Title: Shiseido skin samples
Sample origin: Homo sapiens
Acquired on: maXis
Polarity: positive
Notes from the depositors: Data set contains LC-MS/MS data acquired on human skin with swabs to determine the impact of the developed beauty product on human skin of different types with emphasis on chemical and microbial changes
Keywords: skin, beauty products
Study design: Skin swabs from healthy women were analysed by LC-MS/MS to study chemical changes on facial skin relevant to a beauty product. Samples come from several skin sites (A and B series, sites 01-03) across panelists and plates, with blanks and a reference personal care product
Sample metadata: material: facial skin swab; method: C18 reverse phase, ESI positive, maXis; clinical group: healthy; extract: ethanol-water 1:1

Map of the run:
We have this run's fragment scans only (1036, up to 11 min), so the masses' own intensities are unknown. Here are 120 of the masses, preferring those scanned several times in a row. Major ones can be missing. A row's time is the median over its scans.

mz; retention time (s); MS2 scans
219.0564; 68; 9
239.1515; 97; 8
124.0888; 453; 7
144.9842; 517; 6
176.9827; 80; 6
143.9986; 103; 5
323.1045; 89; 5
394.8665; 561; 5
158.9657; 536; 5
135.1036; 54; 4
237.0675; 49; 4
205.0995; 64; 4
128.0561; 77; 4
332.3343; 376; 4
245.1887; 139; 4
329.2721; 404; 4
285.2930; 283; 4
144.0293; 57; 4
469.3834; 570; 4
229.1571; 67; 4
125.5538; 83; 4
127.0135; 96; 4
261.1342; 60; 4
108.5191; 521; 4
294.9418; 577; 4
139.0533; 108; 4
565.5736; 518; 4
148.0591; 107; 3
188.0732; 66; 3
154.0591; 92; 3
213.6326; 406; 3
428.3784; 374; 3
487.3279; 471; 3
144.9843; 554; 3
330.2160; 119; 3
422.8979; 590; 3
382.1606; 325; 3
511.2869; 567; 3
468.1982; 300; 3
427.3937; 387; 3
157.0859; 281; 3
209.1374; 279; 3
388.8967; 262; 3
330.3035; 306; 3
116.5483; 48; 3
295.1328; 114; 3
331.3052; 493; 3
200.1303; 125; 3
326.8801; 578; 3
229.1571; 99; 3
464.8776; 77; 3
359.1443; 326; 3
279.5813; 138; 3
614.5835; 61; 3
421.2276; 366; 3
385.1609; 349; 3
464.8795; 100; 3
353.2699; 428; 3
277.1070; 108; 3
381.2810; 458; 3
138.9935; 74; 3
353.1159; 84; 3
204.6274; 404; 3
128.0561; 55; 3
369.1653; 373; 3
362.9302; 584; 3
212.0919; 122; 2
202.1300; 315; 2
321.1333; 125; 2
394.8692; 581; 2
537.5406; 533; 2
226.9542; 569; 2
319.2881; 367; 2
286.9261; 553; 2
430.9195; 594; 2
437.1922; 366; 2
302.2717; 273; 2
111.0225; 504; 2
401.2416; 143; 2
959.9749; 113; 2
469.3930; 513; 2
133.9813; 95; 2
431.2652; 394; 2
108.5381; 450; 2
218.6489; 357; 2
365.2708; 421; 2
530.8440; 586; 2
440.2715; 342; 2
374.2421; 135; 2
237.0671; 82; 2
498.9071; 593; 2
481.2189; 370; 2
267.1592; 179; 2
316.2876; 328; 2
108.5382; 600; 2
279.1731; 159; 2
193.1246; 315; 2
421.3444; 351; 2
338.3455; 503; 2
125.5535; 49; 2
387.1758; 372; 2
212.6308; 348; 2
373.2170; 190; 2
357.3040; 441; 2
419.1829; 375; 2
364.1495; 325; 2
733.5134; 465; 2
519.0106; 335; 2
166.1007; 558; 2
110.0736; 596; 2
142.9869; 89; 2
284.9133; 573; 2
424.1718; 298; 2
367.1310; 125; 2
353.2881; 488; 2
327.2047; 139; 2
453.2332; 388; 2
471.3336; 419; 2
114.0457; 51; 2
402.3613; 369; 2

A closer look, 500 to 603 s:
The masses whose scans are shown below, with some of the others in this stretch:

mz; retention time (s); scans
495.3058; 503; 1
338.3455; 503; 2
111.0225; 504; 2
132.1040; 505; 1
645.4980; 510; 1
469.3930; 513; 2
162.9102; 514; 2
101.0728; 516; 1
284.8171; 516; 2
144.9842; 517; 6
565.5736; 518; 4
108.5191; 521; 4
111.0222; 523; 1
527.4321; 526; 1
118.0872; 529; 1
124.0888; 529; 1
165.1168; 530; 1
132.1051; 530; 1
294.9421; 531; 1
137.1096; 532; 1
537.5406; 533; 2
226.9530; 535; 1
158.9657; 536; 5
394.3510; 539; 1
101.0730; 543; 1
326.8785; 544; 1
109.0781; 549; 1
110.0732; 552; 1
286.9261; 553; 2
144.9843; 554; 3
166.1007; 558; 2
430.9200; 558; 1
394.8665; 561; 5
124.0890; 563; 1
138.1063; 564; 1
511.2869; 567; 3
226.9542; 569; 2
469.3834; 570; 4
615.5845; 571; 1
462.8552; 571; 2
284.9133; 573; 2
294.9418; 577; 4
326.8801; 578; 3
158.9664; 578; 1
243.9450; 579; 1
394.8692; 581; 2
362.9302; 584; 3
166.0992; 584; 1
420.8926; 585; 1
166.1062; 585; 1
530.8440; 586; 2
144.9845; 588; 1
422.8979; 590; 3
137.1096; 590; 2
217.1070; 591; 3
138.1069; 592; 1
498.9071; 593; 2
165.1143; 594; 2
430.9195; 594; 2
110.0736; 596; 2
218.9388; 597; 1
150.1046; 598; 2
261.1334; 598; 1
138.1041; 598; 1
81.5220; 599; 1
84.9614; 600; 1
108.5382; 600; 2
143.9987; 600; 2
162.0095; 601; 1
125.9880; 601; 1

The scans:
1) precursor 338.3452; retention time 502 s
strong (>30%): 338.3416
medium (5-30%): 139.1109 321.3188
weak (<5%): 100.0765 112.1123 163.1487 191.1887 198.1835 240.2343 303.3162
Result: Likely formula C22H43NO ([M+H]+, ion C22H44NO+). A better scan would help confirm this. (p = 0.73).
Peaks:
- 100.0765: C5H10NO+
- 112.1123: C7H14N+
- 139.1109: C9H15O+
- 163.1487: C12H19+
- 198.1835: C12H24NO+
- 240.2343: C15H30NO+ (loss of C7H14)
- 321.3188: C22H41O+ (loss of NH3)
- 338.3416: C22H44NO+ precursor

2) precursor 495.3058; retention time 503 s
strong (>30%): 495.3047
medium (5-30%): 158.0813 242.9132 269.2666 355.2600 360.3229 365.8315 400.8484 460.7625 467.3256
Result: Composition C29H45NaO3P+; not identified further. Another ion of the same compound would help confirm this.

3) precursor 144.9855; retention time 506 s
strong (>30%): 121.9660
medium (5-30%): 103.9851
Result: Likely inorganic or metal-containing ion. A better scan would help confirm this. (p = 0.77)

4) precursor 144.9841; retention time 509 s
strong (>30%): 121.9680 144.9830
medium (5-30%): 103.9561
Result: Composition C5H2N2NaS+; not identified further. A better scan would help confirm this. Some main peaks are unassigned, so the spectrum may be mixed.

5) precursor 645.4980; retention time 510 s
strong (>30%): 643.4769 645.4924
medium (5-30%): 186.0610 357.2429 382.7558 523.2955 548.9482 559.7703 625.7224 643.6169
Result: Best ion formula, uncertain: C34H70NaO9+. Another ion of the same compound would help confirm this.

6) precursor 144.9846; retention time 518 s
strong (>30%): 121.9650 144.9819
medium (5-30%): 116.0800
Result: Composition C5H2N2NaS+; not identified further. A better scan would help confirm this. Some main peaks are unassigned, so the spectrum may be mixed.

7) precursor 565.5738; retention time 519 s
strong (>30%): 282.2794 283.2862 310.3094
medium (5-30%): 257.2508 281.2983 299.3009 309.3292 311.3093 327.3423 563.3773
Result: [M+H]+ of C36H72N2O2; probably N-[2-(hexadecanoylamino)ethyl]octadecanamide, CCCCCCCCCCCCCCCCCC(=O)NCCNC(=O)CCCCCCCCCCCCCCC or a near isomer. (p = 0.71). Likely class: Fatty Acyls. A better scan would help confirm this.
Peaks:
- 257.2508: C16H33O2+
- 281.2983: C18H37N2+
- 282.2794: C18H36NO+
- 309.3292: C20H41N2+
- 310.3094: C20H40NO+
- 311.3093: C19H39N2O+

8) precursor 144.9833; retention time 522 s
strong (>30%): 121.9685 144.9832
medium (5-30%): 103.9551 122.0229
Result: Likely inorganic or metal-containing ion. (p = 0.80)

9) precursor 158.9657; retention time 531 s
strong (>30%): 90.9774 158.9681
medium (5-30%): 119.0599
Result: Likely salt cluster ion. A better scan would help confirm this. (p = 0.95)

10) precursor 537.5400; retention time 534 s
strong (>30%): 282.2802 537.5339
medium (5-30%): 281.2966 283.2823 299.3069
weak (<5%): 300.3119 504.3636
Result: [M+H]+ of C34H68N2O2; a weak lead is N-[2-(hexadecanoylamino)ethyl]hexadecanamide, CCCCCCCCCCCCCCCC(=O)NCCNC(=O)CCCCCCCCCCCCCCC or something close to it. (p = 0.59). Likely class: Fatty Acyls. A better scan would help confirm this.
Peaks:
- 281.2966: C18H37N2+
- 282.2802: C18H36NO+
- 299.3069: C18H39N2O+
- 537.5339: C34H69N2O2+ precursor

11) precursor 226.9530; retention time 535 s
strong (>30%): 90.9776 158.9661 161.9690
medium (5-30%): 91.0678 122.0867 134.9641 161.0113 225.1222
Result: Likely salt cluster ion. A better scan would help confirm this. (p = 0.95)

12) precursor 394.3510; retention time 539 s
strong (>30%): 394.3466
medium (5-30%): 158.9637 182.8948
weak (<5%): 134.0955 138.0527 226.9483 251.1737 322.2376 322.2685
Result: Best ion formula, uncertain: C28H44N+. A better scan would help confirm this.

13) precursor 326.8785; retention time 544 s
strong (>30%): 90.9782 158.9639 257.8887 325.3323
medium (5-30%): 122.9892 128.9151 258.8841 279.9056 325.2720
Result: Probably not a sample metabolite as such: salt cluster ion, C2H4O4Cl2F3Na3K+. A better scan would help confirm this. (p = 0.92)

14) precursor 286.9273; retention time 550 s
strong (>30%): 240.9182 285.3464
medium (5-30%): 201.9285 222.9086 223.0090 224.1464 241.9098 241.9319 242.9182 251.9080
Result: Likely inorganic or metal-containing ion. A better scan would help confirm this. (p = 0.54)

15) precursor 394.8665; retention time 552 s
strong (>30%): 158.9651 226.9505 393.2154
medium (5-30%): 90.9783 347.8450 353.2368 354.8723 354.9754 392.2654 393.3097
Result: Likely inorganic or metal-containing ion. (p = 0.80)

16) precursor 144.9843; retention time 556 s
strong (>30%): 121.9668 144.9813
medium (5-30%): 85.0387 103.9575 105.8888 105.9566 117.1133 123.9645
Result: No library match. No formula scored well.

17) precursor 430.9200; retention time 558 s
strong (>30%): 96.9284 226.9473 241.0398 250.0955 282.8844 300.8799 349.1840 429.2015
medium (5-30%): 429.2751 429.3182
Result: Likely inorganic or metal-containing ion. A better scan would help confirm this. (p = 0.69)

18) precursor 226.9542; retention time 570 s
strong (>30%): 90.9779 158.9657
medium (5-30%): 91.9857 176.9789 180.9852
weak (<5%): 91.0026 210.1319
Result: Likely salt cluster ion. (p = 0.97)

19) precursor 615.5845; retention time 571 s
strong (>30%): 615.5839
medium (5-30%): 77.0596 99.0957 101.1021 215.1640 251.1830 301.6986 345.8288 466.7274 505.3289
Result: Composition C38H76N2NaO2+; not identified further. Another ion of the same compound would help confirm this.

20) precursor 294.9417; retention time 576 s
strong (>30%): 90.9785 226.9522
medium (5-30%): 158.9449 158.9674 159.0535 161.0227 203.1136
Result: Likely salt cluster ion. (p = 0.80)

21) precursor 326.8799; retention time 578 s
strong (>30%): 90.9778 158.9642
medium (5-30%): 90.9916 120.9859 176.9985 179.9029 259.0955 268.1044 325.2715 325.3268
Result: Probably not a sample metabolite as such: salt cluster ion, C2H6O6Cl2Na4K+. A better scan would help confirm this. (p = 0.93)

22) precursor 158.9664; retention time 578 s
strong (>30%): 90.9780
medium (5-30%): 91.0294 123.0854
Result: Likely salt cluster ion. A better scan would help confirm this. (p = 0.93)

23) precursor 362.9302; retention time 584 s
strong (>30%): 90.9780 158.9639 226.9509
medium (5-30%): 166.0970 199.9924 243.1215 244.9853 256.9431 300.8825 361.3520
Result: Likely inorganic or metal-containing ion. A better scan would help confirm this. (p = 0.56)

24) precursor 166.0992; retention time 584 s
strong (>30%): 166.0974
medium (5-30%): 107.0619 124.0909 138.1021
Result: Likely formula C8H11N3O ([M+H]+, ion C8H12N3O+). A better scan would help confirm this. (p = 0.72).
Possible structures for C8H11N3O [M+H]+ (probability):
- N-(2,4-diaminophenyl)acetamide, CC(=O)Nc1ccc(N)cc1N 0.05
- CC(=O)Nc1nc(N)ccc1C (in silico) 0.03
- CC(=O)Nc1ccc(C)c(N)n1 (in silico) 0.03
- not listed 0.89
Peaks:
- 107.0619: C6H7N2+ (loss of C2H5NO)
- 138.1021: C7H12N3+ (loss of CO)
- 166.0974: C8H12N3O+ precursor

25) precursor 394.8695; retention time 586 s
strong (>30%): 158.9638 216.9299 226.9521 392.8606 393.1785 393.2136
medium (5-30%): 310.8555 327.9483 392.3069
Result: Likely inorganic or metal-containing ion. A better scan would help confirm this. (p = 0.69)

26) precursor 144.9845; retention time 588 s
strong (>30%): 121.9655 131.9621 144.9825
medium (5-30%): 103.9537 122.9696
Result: Best ion formula, uncertain: C5H2N2NaS+. Some main peaks are unassigned, so the spectrum may be mixed.

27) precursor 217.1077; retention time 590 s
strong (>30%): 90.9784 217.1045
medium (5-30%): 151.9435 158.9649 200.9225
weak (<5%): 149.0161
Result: Likely inorganic or metal-containing ion. A better scan would help confirm this. (p = 0.78)

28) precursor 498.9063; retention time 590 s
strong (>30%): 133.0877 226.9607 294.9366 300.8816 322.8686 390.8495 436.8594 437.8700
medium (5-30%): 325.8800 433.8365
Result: Likely inorganic or metal-containing ion. A better scan would help confirm this. (p = 0.52)

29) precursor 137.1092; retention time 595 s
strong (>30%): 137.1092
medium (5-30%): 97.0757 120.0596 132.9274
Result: Best ion formula, uncertain: C8H13N2+. A better scan would help confirm this.

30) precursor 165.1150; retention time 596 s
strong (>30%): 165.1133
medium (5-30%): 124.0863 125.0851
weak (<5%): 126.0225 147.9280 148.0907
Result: Best ion formula, uncertain: C8H13N4+. A better scan would help confirm this.

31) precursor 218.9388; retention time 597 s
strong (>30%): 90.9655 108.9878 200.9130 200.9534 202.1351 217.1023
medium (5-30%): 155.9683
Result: Likely inorganic or metal-containing ion. A better scan would help confirm this. (p = 0.66)

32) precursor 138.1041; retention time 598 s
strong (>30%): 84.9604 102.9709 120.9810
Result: Likely formula C7H11N3 ([M+H]+, ion C7H12N3+). Some main peaks are unassigned, so the spectrum may be mixed.

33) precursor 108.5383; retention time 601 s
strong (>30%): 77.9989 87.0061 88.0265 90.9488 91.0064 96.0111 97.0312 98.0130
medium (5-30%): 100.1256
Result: Likely inorganic or metal-containing ion. A better scan would help confirm this. (p = 0.67)

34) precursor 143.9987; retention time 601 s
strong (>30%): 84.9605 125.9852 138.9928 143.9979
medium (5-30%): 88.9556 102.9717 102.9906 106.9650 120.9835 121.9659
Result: Likely inorganic or metal-containing ion. (p = 0.80)

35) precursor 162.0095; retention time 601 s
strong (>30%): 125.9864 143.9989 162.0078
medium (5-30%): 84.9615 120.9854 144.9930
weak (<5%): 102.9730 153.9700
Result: Likely inorganic or metal-containing ion. (p = 0.80)

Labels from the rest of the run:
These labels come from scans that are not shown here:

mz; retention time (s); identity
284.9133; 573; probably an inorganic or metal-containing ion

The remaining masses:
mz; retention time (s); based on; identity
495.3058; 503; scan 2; probably C29H45NaO3P+
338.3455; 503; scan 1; probably C22H43NO [M+H]+
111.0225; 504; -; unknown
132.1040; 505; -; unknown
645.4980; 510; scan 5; tentatively C34H70NaO9+
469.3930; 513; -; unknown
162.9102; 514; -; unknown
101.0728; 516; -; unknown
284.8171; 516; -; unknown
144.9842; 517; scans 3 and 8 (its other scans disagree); probably an inorganic or metal-containing ion
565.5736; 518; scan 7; likely N-[2-(hexadecanoylamino)ethyl]octadecanamide or an isomer, C36H72N2O2 [M+H]+, usually a lab contaminant
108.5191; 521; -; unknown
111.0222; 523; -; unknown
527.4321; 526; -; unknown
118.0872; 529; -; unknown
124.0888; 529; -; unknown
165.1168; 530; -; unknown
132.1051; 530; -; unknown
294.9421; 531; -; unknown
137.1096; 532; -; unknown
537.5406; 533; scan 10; tentatively N-[2-(hexadecanoylamino)ethyl]hexadecanamide or an isomer, C34H68N2O2 [M+H]+, usually a lab contaminant
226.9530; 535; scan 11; probably a salt cluster ion
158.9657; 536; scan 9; probably a salt cluster ion
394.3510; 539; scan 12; tentatively C28H44N+
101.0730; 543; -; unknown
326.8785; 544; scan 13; probably a salt cluster ion
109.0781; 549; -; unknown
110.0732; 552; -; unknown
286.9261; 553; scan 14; probably an inorganic or metal-containing ion
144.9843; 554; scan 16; unknown
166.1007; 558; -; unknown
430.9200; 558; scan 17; probably an inorganic or metal-containing ion
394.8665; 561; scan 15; probably an inorganic or metal-containing ion
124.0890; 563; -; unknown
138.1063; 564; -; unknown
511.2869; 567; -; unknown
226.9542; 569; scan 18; probably a salt cluster ion
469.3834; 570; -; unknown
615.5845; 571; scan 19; probably C38H76N2NaO2+
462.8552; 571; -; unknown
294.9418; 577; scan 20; probably a salt cluster ion
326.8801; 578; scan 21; probably a salt cluster ion
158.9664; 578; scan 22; probably a salt cluster ion
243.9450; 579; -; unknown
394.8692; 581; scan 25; probably an inorganic or metal-containing ion
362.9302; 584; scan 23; probably an inorganic or metal-containing ion
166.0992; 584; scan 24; probably C8H11N3O [M+H]+
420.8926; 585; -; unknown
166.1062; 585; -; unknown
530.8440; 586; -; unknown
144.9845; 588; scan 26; tentatively C5H2N2NaS+ (the spectrum may be mixed)
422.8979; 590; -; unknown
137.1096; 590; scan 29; tentatively C8H13N2+
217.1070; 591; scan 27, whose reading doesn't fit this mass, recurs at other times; unknown (perhaps background, or a peak's tail)
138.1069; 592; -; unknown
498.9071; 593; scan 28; probably an inorganic or metal-containing ion
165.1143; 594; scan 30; tentatively C8H13N4+
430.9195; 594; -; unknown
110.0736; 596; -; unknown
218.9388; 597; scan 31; probably an inorganic or metal-containing ion
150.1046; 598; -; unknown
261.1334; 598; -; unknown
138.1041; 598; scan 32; probably C7H11N3 [M+H]+ (the spectrum may be mixed)
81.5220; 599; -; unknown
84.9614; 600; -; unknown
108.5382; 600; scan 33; probably an inorganic or metal-containing ion
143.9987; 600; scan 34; probably an inorganic or metal-containing ion
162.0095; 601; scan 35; probably an inorganic or metal-containing ion
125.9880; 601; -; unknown